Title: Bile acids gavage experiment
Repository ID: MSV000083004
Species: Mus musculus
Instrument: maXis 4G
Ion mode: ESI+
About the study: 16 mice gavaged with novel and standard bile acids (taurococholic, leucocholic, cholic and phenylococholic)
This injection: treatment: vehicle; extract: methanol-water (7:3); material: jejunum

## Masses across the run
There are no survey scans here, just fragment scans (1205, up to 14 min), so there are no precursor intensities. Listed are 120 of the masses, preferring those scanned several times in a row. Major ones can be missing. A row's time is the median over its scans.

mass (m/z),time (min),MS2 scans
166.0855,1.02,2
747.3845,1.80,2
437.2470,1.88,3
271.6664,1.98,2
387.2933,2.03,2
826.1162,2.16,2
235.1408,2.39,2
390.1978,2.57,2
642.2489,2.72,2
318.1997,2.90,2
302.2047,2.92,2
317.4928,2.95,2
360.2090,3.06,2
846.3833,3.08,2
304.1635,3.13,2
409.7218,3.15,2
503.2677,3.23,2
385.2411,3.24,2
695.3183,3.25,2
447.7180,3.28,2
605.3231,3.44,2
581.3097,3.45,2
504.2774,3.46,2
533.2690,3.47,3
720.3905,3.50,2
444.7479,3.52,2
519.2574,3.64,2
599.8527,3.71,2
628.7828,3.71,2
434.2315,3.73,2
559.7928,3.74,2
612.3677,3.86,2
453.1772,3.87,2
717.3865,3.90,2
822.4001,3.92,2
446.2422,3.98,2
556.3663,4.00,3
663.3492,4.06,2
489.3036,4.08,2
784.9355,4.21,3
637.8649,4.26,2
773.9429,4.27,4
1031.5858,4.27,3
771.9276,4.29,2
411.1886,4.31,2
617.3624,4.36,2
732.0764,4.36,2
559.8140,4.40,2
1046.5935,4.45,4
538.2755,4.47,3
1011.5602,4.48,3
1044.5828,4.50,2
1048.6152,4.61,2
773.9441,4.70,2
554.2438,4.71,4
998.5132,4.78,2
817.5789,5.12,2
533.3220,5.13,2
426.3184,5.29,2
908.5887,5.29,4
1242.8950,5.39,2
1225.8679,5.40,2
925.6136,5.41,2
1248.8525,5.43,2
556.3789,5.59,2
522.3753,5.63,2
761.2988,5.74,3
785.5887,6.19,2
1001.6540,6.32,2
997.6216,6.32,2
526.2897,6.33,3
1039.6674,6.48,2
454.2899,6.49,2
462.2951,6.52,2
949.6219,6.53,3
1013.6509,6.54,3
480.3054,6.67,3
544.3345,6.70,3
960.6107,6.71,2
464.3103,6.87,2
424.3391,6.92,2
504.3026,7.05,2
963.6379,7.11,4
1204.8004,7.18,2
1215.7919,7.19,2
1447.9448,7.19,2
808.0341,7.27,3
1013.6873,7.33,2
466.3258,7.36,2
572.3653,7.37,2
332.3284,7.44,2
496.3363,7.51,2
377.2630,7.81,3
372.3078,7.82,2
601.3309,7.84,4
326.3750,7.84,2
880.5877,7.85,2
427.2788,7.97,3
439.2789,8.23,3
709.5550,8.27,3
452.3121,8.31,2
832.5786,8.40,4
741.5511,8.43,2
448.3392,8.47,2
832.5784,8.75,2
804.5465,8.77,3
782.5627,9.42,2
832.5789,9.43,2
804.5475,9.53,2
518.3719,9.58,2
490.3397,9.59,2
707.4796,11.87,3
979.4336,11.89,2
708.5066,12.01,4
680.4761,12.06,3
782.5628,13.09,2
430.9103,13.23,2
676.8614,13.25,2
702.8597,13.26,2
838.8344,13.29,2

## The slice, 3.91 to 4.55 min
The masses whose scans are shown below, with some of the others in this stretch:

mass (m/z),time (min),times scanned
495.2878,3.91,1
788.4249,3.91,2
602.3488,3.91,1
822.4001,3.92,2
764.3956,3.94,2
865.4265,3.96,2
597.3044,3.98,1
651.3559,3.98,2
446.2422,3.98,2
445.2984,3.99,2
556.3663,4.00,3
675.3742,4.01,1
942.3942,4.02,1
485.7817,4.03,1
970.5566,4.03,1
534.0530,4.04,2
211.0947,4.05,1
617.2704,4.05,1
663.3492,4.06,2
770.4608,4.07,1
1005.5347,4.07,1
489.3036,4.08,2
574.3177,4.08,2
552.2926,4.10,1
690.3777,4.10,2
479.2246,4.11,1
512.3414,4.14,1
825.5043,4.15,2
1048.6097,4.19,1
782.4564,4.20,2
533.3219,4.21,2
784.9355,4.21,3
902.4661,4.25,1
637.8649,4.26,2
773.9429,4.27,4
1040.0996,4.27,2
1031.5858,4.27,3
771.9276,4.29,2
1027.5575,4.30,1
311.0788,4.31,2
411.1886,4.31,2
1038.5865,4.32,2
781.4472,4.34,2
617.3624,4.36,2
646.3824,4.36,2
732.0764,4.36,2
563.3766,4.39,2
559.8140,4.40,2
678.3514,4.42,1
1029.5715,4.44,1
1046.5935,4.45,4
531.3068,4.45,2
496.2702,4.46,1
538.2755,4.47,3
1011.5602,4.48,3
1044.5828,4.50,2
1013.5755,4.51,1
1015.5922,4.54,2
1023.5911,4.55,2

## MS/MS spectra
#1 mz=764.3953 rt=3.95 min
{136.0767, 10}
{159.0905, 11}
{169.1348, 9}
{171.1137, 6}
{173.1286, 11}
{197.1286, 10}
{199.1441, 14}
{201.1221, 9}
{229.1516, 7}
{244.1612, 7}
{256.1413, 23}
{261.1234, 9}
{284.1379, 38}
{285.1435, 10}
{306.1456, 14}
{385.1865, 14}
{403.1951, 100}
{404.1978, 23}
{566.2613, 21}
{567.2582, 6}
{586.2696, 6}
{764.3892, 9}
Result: [M+H]+ of C39H53N7O9; probably CC(C)C(N)C(=O)NC(C(=O)NC(Cc1ccc(O)cc1)C(=O)N1CCCC1C(=O)NC(Cc1c[nH]c2ccccc12)C(=O)NC(C(=O)O)C(C)O)C(C)C or a near isomer. Confidence 0.71.
Peak formulas, by exact mass: 171.1137 = C8H15N2O2+ | 173.1286 = C8H17N2O2+ | 197.1286 = C10H17N2O2+ | 199.1441 = C10H19N2O2+ | 261.1234 = C14H17N2O3+ | 566.2613 = C29H36N5O7+ (C10H18N2O2 lost) | 586.2696 = C37H36N3O4+ | 764.3892 = precursor

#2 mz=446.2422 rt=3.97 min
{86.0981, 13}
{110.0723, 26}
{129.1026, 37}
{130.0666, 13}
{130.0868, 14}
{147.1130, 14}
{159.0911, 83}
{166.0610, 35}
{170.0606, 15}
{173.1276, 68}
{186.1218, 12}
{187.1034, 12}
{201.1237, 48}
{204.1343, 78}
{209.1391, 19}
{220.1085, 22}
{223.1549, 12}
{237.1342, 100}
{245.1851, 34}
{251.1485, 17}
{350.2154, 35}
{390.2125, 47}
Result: Small ions: 159.0911 C10H11N2+, 130.0868 C6H12NO2+, 129.1026 C6H13N2O+.

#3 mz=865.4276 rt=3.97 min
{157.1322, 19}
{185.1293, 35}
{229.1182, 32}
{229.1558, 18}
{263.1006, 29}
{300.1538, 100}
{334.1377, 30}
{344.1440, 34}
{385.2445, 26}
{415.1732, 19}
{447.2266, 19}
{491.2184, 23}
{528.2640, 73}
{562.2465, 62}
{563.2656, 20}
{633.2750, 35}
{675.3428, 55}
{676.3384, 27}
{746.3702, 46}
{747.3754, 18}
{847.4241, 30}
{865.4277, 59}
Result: Mass differences fit H2O to 847.4241.

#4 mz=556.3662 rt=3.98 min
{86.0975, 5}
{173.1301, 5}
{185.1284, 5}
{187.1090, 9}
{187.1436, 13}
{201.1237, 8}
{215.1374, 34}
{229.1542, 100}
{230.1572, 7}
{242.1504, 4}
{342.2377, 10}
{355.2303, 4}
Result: C27H50N5O7+; most likely C27H49N5O7 as [M+H]+. No structure assigned. Confidence 0.93. Likely class: Polypeptides.
Peak formulas, by exact mass: 185.1284 = C9H17N2O2+ | 187.1436 = C9H19N2O2+ | 201.1237 = C9H17N2O3+ | 229.1542 = C11H21N2O3+ | 242.1504 = C11H20N3O3+ | 342.2377 = C17H32N3O4+

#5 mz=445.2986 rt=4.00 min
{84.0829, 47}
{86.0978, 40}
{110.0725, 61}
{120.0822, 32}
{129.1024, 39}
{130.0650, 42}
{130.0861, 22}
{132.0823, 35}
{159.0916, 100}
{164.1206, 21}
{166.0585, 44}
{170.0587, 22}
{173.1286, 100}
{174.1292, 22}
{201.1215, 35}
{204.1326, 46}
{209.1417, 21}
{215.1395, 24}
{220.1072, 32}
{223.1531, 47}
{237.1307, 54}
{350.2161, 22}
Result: C21H41N4O6+; most likely C21H40N4O6 as [M+H]+. No structure assigned. This scan alone may not settle the call. Confidence 0.87.
Peak formulas, by exact mass: 129.1024 = C6H13N2O+ | 130.0650 = C9H8N+ | 130.0861 = C6H12NO2+ | 159.0916 = C10H11N2+ | 170.0587 = C9H6N4+• | 173.1286 = C8H17N2O2+ | 209.1417 = C12H19NO2+• | 215.1395 = C10H19N2O3+ | 220.1072 = C11H14N3O2+ | 223.1531 = C10H23O5+

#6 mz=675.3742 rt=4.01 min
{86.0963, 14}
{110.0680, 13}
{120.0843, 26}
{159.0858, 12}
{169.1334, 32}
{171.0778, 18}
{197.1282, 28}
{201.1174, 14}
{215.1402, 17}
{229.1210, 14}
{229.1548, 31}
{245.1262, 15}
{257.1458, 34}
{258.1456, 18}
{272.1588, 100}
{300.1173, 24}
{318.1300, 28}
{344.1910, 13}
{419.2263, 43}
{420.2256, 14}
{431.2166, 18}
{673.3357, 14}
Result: Small ions: 86.0963 C5H12N+.

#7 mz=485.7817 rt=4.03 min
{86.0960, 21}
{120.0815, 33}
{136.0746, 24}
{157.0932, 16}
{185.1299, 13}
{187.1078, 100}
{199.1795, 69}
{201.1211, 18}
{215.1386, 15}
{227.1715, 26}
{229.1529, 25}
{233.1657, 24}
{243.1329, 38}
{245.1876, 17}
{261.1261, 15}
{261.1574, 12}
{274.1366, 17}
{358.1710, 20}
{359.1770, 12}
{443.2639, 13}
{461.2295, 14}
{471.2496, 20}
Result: Small ions: 120.0815 C8H10N+, 86.0960 C5H12N+.

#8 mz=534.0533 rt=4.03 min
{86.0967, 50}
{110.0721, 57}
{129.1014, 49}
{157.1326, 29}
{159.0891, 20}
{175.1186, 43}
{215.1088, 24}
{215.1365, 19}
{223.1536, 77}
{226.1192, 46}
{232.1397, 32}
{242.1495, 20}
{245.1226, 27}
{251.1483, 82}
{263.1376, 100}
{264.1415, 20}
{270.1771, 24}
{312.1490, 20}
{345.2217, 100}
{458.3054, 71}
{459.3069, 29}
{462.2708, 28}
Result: Small ions: 86.0967 C5H12N+.

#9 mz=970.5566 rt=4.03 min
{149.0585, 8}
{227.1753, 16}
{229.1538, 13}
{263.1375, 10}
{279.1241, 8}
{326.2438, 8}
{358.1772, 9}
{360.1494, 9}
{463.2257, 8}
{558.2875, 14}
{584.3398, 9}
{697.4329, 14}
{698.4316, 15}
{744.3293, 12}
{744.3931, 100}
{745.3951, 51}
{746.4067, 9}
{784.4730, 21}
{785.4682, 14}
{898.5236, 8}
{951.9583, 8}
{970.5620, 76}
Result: Best ion formula, uncertain: C48H76N9O12+. This ion alone may not settle the call. Confidence 0.70.
Peak formulas, by exact mass: 227.1753 = C12H23N2O2+ | 229.1538 = C11H21N2O3+ | 326.2438 = C17H32N3O3+ | 744.3293 = C33H46N9O11+ | 898.5236 = C46H72N7O11+ (C2H4N2O lost) | 970.5620 = precursor

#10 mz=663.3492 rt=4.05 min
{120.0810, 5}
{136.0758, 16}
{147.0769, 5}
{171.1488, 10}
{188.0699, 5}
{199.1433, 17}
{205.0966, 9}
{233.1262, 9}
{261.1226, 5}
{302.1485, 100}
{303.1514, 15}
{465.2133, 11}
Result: [M+H]+ of C35H46N6O7; probably Tynorphin, CC(C)C(N)C(=O)NC(C(=O)NC(Cc1ccc(O)cc1)C(=O)N1CCCC1C(=O)NC(Cc1c[nH]c2ccccc12)C(=O)O)C(C)C or a near isomer. Confidence 0.73. Likely class: Polypeptides.
Peak formulas, by exact mass: 120.0810 = C8H10N+ | 136.0758 = C8H10NO+ | 147.0769 = C5H11N2O3+ | 171.1488 = C9H19N2O+ | 188.0699 = C11H10NO2+ | 199.1433 = C10H19N2O2+ | 205.0966 = C11H13N2O2+ | 261.1226 = C14H17N2O3+ | 465.2133 = C25H29N4O5+ (C10H18N2O2 lost)

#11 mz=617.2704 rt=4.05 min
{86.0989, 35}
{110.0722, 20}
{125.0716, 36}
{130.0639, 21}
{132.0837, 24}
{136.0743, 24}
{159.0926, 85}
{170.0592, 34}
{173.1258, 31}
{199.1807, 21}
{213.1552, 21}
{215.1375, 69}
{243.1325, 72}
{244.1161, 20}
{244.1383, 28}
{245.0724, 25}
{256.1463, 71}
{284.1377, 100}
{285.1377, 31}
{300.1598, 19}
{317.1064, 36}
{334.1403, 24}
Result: Small ions: 125.0716 C6H9N2O+.

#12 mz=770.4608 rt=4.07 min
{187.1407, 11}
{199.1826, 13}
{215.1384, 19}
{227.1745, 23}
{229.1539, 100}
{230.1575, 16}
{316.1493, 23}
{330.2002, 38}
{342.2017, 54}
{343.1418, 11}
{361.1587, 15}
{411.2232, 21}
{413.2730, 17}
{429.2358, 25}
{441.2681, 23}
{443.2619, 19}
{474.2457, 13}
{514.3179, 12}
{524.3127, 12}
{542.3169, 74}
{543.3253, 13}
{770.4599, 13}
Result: Best ion formula, uncertain: C36H64N7O11+. Confidence 0.69.
Peak formulas, by exact mass: 215.1384 = C10H19N2O3+ | 227.1745 = C12H23N2O2+ | 229.1539 = C11H21N2O3+ | 316.1493 = C13H22N3O6+ | 330.2002 = C13H26N6O4+• | 770.4599 = precursor

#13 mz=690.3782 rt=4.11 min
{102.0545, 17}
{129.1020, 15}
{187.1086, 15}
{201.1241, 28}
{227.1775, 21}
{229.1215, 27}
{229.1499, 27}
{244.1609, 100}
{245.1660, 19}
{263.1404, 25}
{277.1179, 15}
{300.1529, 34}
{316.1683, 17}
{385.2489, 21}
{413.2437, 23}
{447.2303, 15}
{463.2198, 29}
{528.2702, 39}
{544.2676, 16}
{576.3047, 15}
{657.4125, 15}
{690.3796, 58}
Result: Best ion formula, uncertain: C33H52N7O9+. Confidence 0.54.
Peak formulas, by exact mass: 102.0545 = C4H8NO2+ | 129.1020 = C6H13N2O+ | 187.1086 = C8H15N2O3+ | 201.1241 = C9H17N2O3+ | 229.1215 = C15H17O2+ | 263.1404 = C17H17N3+• | 316.1683 = C22H22NO+ | 385.2489 = C23H33N2O3+ | 413.2437 = C24H33N2O4+ | 447.2303 = C18H33N5O8+• | 528.2702 = C28H38N3O7+ (C5H14N4O2 lost) | 690.3796 = precursor

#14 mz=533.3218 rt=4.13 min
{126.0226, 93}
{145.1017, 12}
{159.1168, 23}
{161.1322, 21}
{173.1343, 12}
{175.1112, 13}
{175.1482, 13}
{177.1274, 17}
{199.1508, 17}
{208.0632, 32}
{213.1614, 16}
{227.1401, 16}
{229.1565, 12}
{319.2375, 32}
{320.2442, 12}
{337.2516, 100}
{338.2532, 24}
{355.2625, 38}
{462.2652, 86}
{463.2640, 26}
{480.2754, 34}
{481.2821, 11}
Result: Tentative: Taurocholic acid (C26H45NO7S, [M+NH4]+), CC(CCC(=O)NCCS(=O)(=O)O)C1CCC2C3C(O)CC4CC(O)CCC4(C)C3CC(O)C12C, or a close isomer.
Peak formulas, by exact mass: 126.0226 = C2H8NO3S+ | 145.1017 = C11H13+ | 159.1168 = C12H15+ | 161.1322 = C12H17+ | 199.1508 = C12H23S+ | 208.0632 = C7H14NO4S+ | 227.1401 = C11H19N2O3+ | 319.2375 = C19H31N2O2+ | 462.2652 = C26H40NO4S+ | 480.2754 = C26H42NO5S+ (2 H2O + NH3 lost)

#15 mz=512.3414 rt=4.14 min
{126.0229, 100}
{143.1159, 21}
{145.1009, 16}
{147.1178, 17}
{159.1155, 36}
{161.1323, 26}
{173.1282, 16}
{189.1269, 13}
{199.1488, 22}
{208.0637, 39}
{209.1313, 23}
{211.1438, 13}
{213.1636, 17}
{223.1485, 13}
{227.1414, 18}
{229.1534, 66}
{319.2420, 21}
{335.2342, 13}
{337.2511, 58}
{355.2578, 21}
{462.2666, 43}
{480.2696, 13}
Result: C25H46N5O6+; most likely C25H45N5O6 as [M+H]+. No structure assigned. This scan alone may not settle the call. Confidence 0.88.
Peak formulas, by exact mass: 145.1009 = C11H13+ | 161.1323 = C12H17+ | 173.1282 = C8H17N2O2+ | 189.1269 = C13H17O+ | 199.1488 = C15H19+ | 208.0637 = C13H8N2O+• | 209.1313 = C16H17+ | 211.1438 = C11H19N2O2+ | 213.1636 = C16H21+ | 223.1485 = C17H19+ | 227.1414 = C14H17N3+• | 335.2342 = C19H31N2O3+ (C6H15N3O3 lost) | 355.2578 = C19H35N2O4+ (C6H11N3O2 lost)

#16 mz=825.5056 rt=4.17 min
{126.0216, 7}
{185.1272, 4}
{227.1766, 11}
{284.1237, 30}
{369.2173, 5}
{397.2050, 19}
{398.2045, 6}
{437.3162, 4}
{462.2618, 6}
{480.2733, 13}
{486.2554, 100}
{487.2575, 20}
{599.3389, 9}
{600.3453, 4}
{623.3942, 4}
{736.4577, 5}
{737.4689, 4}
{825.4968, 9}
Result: Best ion formula, uncertain: C39H69N8O11+. Confidence 0.76.
Peak formulas, by exact mass: 369.2173 = C22H29N2O3+ | 437.3162 = C28H41N2O2+ | 480.2733 = C26H40O8+• | 486.2554 = C21H36N5O8+ | 736.4577 = C36H62N7O9+ (C3H7NO2 lost)

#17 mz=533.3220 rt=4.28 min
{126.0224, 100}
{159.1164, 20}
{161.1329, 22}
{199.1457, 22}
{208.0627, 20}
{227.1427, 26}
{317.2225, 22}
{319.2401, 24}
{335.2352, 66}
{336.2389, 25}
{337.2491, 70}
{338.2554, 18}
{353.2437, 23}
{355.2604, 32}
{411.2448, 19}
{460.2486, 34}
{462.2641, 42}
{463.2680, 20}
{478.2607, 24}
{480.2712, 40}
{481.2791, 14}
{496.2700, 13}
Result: [M+NH4]+ of C26H45NO7S; probably taurohyocholic acid, CC(CCC(=O)NCCS(=O)(=O)O)C1CCC2C3C(O)C(O)C4CC(O)CCC4(C)C3CCC12C or a near isomer. Confidence 0.72. Likely class: Steroids and steroid derivatives. This scan alone may not settle the call.
Possible structures for C26H45NO7S [M+NH4]+ (probability): taurohyocholic acid, CC(CCC(=O)NCCS(=O)(=O)O)C1CCC2C3C(O)C(O)C4CC(O)CCC4(C)C3CCC12C (0.36) | CC(CCC(=O)NCCS(=O)(=O)O)C1CCC2C3(O)CCC4CC(O)CCC4(C)C3CC(O)C12C (0.16) | CC(CCC(=O)NCCS(=O)(=O)O)C1CCC2C3CC(O)C4CC(O)CCC4(C)C3CC(O)C12C (0.05) | CC(CCC(=O)NCCS(=O)(=O)O)C1CCC2C3C(O)CC4CC(O)CCC4(C)C3(O)CCC12C (0.04) | Taurocholic acid, CC(CCC(=O)NCCS(=O)(=O)O)C1CCC2C3C(O)CC4CC(O)CCC4(C)C3CC(O)C12C (0.03) | none of these (0.36)
Peak formulas, by exact mass: 126.0224 = C2H8NO3S+ | 159.1164 = C12H15+ | 161.1329 = C12H17+ | 227.1427 = C16H19O+ | 337.2491 = C19H33N2O3+ (C7H16O4S lost) | 353.2437 = C19H33N2O4+ (C7H16O3S lost) | 355.2604 = C19H35N2O4+ (C7H14O3S lost) | 411.2448 = C22H37NO4S+• | 460.2486 = C23H40O7S+•

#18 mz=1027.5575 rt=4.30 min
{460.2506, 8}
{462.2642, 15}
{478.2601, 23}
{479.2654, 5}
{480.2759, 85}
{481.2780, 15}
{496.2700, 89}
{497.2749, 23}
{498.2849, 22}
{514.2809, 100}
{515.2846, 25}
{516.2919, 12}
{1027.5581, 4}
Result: Best ion formula, uncertain: C52H87N2O14S2+. This ion alone may not settle the call. Confidence 0.61.
Peak formulas, by exact mass: 460.2506 = C26H38NO4S+ | 462.2642 = C29H36NO4+ | 1027.5581 = precursor

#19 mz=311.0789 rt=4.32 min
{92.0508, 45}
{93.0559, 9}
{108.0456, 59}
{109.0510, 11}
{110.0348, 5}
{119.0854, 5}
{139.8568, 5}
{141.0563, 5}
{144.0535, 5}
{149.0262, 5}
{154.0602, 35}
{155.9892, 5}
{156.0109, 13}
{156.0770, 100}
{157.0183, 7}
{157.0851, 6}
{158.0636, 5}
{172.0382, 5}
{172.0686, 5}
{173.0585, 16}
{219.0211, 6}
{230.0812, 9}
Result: Likely Sulfadimethoxine, COc1cc(NS(=O)(=O)c2ccc(N)cc2)nc(OC)n1 (C12H14N4O4S, [M+H]+). Confidence 0.77.
Possible structures for C12H14N4O4S [M+H]+ (probability): Sulfadimethoxine, COc1cc(NS(=O)(=O)c2ccc(N)cc2)nc(OC)n1 (0.77) | Sulfadoxine, COc1ncnc(NS(=O)(=O)c2ccc(N)cc2)c1OC (0.08) | sulphamoprine, COc1cc(OC)nc(NS(=O)(=O)c2ccc(N)cc2)n1 (0.07) | none of these (0.08)
Peak formulas, by exact mass: 110.0348 = C4H4N3O+ | 119.0854 = C9H11+ (C3H4N4O4S lost) | 149.0262 = C5H9O3S+ (C7H6N4O lost) | 154.0602 = C6H8N3O2+ (*Nc1cc(OC)nc(OC)n1) | 156.0109 = C6H6NO2S+ (*S(=O)(=O)c1ccc(N)cc1) | 156.0770 = C6H10N3O2+ (*Nc1cc(OC)nc(OC)n1) | 157.0183 = C4H5N4OS+ (C8H10O3 lost) | 157.0851 = C8H13O3+ (C4H2N4OS lost) | 158.0636 = C7H12NOS+ (C5H3N3O3 lost) | 173.0585 = C9H7N3O+• | 219.0211 = C10H7N2O2S+ (C2H8N2O2 lost)

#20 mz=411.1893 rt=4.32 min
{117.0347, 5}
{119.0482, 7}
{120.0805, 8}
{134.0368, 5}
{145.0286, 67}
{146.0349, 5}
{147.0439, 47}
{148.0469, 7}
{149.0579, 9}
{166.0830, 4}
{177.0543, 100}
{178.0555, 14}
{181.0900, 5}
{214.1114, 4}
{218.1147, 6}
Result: Likely COc1cc(C=CC(=O)NCCCCNC(=O)C=Cc2ccc(O)cc2)ccc1O (C23H26N2O5, [M+H]+). Confidence 0.77. Likely class: Cinnamic acids and derivatives.
Possible structures for C23H26N2O5 [M+H]+ (probability): COc1cc(C=CC(=O)NCCCCNC(=O)C=Cc2ccc(O)cc2)ccc1O (0.77) | none of these (0.23)
Peak formulas, by exact mass: 119.0482 = C8H7O+ (*C=Cc1ccc(O)cc1) | 120.0805 = C8H10N+ | 145.0286 = C9H5O2+ | 147.0439 = C9H7O2+ coumaroyl acylium | 177.0543 = C10H9O3+ feruloyl acylium

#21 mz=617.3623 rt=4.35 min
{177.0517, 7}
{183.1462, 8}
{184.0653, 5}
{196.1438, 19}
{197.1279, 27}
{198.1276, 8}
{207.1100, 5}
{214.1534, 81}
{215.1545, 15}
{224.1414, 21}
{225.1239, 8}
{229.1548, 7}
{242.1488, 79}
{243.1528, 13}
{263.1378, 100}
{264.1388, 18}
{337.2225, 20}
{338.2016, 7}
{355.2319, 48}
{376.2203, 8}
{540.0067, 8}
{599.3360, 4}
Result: C31H49N6O7+; most likely C31H48N6O7 as [M+H]+. No structure assigned. Confidence 0.95. Likely class: Polypeptides.
Peak formulas, by exact mass: 177.0517 = C6H5N6O+ | 196.1438 = C10H18N3O+ | 197.1279 = C10H17N2O2+ | 198.1276 = C14H16N+ | 224.1414 = C13H20O3+• | 225.1239 = C11H17N2O3+ | 229.1548 = C11H21N2O3+ | 242.1488 = C11H20N3O3+ | 263.1378 = C14H19N2O3+ | 338.2016 = C12H28N5O6+

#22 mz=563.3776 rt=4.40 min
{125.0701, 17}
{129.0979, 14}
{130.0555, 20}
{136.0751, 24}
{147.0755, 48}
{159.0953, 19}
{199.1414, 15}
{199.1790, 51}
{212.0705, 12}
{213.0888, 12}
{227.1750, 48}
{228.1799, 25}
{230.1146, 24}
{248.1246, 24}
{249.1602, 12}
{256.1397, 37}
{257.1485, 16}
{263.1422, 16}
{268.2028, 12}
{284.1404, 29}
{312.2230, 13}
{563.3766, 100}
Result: Composition C30H51N4O6+; not identified further. Confidence 0.94. Likely class: Steroids and steroid derivatives. This scan alone may not settle the call.
Peak formulas, by exact mass: 125.0701 = C6H9N2O+ | 136.0751 = C8H10NO+ | 147.0755 = C5H11N2O3+ | 212.0705 = C13H10NO2+ | 213.0888 = C12H11N3O+• | 227.1750 = C12H23N2O2+ | 248.1246 = C9H18N3O5+ | 249.1602 = C14H21N2O2+ | 257.1485 = C12H21N2O4+ | 263.1422 = C19H19O+ | 268.2028 = C14H26N3O2+ | 563.3766 = precursor

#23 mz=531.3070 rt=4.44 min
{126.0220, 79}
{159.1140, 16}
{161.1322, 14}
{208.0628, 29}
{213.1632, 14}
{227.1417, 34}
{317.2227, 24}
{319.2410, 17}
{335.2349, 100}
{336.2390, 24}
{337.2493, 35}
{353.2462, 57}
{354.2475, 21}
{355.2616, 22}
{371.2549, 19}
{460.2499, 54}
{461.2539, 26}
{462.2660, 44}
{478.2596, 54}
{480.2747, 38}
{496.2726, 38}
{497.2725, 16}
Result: Best ion formula, uncertain: C26H47N2O7S+. Confidence 0.67. Likely class: Steroids and steroid derivatives.
Possible structures for C26H43NO7S [M+NH4]+ (probability): CC(CCC(=O)NCCS(=O)(=O)O)C1CCC2C3C(=O)C(O)C4CC(O)CCC4(C)C3CCC12C (in silico) (0.14) | none of these (0.86)
Peak formulas, by exact mass: 126.0220 = C2H8NO3S+ | 161.1322 = C12H17+ | 213.1632 = C16H21+ | 227.1417 = C16H19O+ | 317.2227 = C19H29N2O2+ | 337.2493 = C19H33N2O3+ (C7H14O4S lost) | 355.2616 = C24H35O2+ | 371.2549 = C19H35N2O5+ (C7H12O2S lost) | 460.2499 = C26H38NO4S+ | 478.2596 = C26H40NO5S+ (2 H2O + NH3 lost) | 496.2726 = C26H42NO6S+ (H2O + NH3 lost)

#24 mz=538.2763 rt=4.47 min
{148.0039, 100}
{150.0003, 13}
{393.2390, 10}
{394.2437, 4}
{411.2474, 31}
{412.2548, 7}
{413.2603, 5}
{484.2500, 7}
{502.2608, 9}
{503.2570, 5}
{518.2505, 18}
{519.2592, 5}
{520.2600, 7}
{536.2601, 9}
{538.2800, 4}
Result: C26H45NNaO7S+; most likely C26H45NO7S as [M+Na]+. No structure assigned. Confidence 0.94. Likely class: Steroids and steroid derivatives.
Possible structures for C26H45NO7S [M+Na]+ (probability): taurohyocholic acid, CC(CCC(=O)NCCS(=O)(=O)O)C1CCC2C3C(O)C(O)C4CC(O)CCC4(C)C3CCC12C (0.16) | Taurocholic acid, CC(CCC(=O)NCCS(=O)(=O)O)C1CCC2C3C(O)CC4CC(O)CCC4(C)C3CC(O)C12C (0.12) | CC(CCC(=O)NCCS(=O)(=O)O)C1CCC2C3CC(O)C4CC(O)CCC4(C)C3CC(O)C12C (0.04) | CC(CCC(=O)NCCS(=O)(=O)O)C1CCC2C3C(O)CC4CC(O)CCC4(C)C3C(O)CC12C (0.03) | none of these (0.65)
Peak formulas, by exact mass: 148.0039 = C2H7NNaO3S+ | 538.2800 = precursor

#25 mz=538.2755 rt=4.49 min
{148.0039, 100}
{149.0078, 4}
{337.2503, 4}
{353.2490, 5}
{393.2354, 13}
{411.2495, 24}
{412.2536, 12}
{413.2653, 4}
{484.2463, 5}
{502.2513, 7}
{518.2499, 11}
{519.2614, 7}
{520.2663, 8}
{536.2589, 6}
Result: [M+Na]+ of C26H45NO7S; a weak lead is Taurocholic acid, CC(CCC(=O)NCCS(=O)(=O)O)C1CCC2C3C(O)CC4CC(O)CCC4(C)C3CC(O)C12C or something close to it. Confidence 0.70. Likely class: Steroids and steroid derivatives.
Possible structures for C26H45NO7S [M+Na]+ (probability): Taurocholic acid, CC(CCC(=O)NCCS(=O)(=O)O)C1CCC2C3C(O)CC4CC(O)CCC4(C)C3CC(O)C12C (0.05) | taurohyocholic acid, CC(CCC(=O)NCCS(=O)(=O)O)C1CCC2C3C(O)C(O)C4CC(O)CCC4(C)C3CCC12C (0.05) | CC(CCC(=O)NCCS(=O)(=O)O)C1CCC2C3CC(O)C4CC(O)CCC4(C)C3CC(O)C12C (0.05) | CC(CCC(=O)NCCS(=O)(=O)O)C1CCC2C3(O)CCC4CC(O)CCC4(C)C3CC(O)C12C (0.04) | none of these (0.81)
Peak formulas, by exact mass: 148.0039 = C2H7NNaO3S+ | 337.2503 = C22H34NaO+ | 412.2536 = C22H38NO4S+ (C4H7NaO3 lost) | 413.2653 = C24H38NaO4+ (C2H7NO3S lost)

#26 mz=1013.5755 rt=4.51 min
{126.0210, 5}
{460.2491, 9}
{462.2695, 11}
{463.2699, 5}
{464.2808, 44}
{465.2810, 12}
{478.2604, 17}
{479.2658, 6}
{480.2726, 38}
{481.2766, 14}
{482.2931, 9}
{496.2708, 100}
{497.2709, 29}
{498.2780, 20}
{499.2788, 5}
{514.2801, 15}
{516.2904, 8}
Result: Best ion formula, uncertain: C52H89N2O13S2+. This ion alone may not settle the call. Confidence 0.90.

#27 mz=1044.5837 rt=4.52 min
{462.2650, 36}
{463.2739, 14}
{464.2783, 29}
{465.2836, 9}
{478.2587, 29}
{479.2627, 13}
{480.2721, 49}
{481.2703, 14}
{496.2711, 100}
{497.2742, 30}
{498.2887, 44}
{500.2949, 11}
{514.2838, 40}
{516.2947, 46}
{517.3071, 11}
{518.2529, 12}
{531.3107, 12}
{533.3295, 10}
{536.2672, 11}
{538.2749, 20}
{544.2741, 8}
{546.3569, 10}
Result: Best ion formula, uncertain: C52H90N3O14S2+. This ion alone may not settle the call. Confidence 0.81.

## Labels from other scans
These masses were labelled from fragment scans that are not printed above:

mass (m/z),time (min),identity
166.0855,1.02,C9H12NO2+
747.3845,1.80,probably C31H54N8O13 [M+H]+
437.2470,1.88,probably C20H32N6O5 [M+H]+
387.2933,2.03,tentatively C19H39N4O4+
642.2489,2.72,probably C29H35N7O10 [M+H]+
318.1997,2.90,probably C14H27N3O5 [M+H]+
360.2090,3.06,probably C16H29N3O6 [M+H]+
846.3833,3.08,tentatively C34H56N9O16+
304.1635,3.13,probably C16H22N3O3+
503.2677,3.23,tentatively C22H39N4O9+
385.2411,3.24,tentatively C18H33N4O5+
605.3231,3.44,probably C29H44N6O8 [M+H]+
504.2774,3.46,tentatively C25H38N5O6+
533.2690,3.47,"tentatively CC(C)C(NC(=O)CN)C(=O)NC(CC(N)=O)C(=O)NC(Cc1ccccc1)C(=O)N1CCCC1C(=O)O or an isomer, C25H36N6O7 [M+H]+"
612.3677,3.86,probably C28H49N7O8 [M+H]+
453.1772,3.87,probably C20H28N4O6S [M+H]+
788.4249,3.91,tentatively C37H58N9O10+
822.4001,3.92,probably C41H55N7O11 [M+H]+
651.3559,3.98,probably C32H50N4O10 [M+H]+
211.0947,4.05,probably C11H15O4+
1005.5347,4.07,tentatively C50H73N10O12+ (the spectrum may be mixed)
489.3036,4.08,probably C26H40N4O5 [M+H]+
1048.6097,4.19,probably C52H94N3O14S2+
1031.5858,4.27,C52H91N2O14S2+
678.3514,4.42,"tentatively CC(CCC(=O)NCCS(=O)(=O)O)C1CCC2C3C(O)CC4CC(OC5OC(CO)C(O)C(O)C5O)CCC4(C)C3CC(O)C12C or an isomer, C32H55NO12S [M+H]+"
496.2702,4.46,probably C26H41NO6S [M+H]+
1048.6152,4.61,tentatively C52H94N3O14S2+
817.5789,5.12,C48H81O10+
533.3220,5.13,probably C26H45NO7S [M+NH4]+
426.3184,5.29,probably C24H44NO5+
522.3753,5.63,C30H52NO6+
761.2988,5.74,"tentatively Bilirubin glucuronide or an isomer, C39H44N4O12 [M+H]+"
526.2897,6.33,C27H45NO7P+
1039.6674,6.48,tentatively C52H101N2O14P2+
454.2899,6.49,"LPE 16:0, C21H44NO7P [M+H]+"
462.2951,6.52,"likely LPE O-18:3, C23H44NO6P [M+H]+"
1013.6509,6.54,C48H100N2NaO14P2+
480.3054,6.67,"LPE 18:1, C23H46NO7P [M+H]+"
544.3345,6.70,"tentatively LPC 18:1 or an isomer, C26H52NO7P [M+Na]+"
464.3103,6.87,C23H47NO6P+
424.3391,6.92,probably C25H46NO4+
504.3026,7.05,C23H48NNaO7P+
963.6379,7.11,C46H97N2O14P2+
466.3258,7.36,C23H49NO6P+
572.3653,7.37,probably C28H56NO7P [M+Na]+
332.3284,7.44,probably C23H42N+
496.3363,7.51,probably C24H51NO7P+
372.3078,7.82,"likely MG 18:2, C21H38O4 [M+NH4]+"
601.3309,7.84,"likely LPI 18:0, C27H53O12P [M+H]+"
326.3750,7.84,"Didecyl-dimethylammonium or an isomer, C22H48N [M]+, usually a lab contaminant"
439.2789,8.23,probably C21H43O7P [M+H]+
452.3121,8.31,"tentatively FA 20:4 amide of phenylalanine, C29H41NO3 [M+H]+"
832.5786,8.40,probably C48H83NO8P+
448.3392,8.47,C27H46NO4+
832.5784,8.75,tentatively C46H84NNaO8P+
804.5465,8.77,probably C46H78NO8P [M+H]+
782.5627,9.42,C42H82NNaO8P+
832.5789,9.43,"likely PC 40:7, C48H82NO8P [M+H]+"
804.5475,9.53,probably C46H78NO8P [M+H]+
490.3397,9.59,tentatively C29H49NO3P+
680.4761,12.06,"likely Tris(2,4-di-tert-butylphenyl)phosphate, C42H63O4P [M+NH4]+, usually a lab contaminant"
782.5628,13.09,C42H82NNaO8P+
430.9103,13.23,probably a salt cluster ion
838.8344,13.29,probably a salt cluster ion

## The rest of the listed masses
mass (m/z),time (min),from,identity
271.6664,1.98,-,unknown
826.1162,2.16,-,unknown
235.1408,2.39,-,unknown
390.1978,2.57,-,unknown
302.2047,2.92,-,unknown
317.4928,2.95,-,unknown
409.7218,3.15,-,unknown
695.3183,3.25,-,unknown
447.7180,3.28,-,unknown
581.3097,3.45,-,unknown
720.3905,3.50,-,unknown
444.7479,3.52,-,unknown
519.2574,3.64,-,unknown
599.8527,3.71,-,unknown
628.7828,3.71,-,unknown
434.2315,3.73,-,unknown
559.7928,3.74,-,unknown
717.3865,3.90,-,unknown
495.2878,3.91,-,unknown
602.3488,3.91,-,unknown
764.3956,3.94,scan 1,"likely CC(C)C(N)C(=O)NC(C(=O)NC(Cc1ccc(O)cc1)C(=O)N1CCCC1C(=O)NC(Cc1c[nH]c2ccccc12)C(=O)NC(C(=O)O)C(C)O)C(C)C or an isomer, C39H53N7O9 [M+H]+"
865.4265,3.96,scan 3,unknown
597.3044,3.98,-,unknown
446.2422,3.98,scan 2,unknown
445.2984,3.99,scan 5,probably C21H40N4O6 [M+H]+
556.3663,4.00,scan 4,probably C27H49N5O7 [M+H]+
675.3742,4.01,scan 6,unknown
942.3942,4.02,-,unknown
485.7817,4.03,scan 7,unknown
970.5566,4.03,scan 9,tentatively C48H76N9O12+
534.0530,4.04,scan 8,unknown
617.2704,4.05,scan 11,unknown
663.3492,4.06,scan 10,"likely Tynorphin or an isomer, C35H46N6O7 [M+H]+"
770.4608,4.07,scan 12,tentatively C36H64N7O11+
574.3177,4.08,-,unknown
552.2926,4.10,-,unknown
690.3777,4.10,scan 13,tentatively C33H52N7O9+
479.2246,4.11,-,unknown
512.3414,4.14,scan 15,probably C25H45N5O6 [M+H]+
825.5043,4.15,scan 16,tentatively C39H69N8O11+
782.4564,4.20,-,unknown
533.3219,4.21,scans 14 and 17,"likely taurohyocholic acid or an isomer, C26H45NO7S [M+NH4]+"
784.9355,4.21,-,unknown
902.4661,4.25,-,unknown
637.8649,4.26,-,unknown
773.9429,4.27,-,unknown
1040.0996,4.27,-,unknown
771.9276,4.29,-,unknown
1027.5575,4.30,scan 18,tentatively C52H87N2O14S2+
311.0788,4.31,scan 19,"likely Sulfadimethoxine, C12H14N4O4S [M+H]+, often an added standard"
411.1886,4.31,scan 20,"likely COc1cc(C=CC(=O)NCCCCNC(=O)C=Cc2ccc(O)cc2)ccc1O, C23H26N2O5 [M+H]+"
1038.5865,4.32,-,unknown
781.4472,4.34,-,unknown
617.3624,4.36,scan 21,probably C31H48N6O7 [M+H]+
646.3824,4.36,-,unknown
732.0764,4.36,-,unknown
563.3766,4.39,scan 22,probably C30H51N4O6+
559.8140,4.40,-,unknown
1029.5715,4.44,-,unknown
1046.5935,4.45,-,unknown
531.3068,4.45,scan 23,tentatively C26H47N2O7S+
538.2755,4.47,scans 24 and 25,"tentatively Taurocholic acid or an isomer, C26H45NO7S [M+Na]+"
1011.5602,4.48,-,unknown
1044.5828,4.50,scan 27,tentatively C52H90N3O14S2+
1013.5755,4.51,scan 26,tentatively C52H89N2O13S2+
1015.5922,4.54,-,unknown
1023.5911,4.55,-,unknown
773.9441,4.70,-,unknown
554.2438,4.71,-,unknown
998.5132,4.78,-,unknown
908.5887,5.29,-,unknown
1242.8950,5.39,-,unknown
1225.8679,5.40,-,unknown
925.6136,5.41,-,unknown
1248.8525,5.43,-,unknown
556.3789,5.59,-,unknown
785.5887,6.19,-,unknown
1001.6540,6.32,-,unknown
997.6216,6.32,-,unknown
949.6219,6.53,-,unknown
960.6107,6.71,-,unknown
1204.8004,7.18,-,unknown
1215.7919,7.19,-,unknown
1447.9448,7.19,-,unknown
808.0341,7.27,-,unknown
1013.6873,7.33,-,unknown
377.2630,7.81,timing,probably [M+Na]+ of the molecule that gives 372.3078 (likely MG 18:2)
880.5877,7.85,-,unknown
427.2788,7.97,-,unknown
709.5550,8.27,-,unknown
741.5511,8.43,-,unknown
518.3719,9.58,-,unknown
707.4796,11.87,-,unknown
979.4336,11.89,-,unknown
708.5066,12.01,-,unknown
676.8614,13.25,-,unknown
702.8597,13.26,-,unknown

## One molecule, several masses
- At 7.82 min, 2 masses probably come from one molecule, likely MG 18:2 (C21H38O4): 372.3078 [M+NH4]+ and 377.2630 [M+Na]+.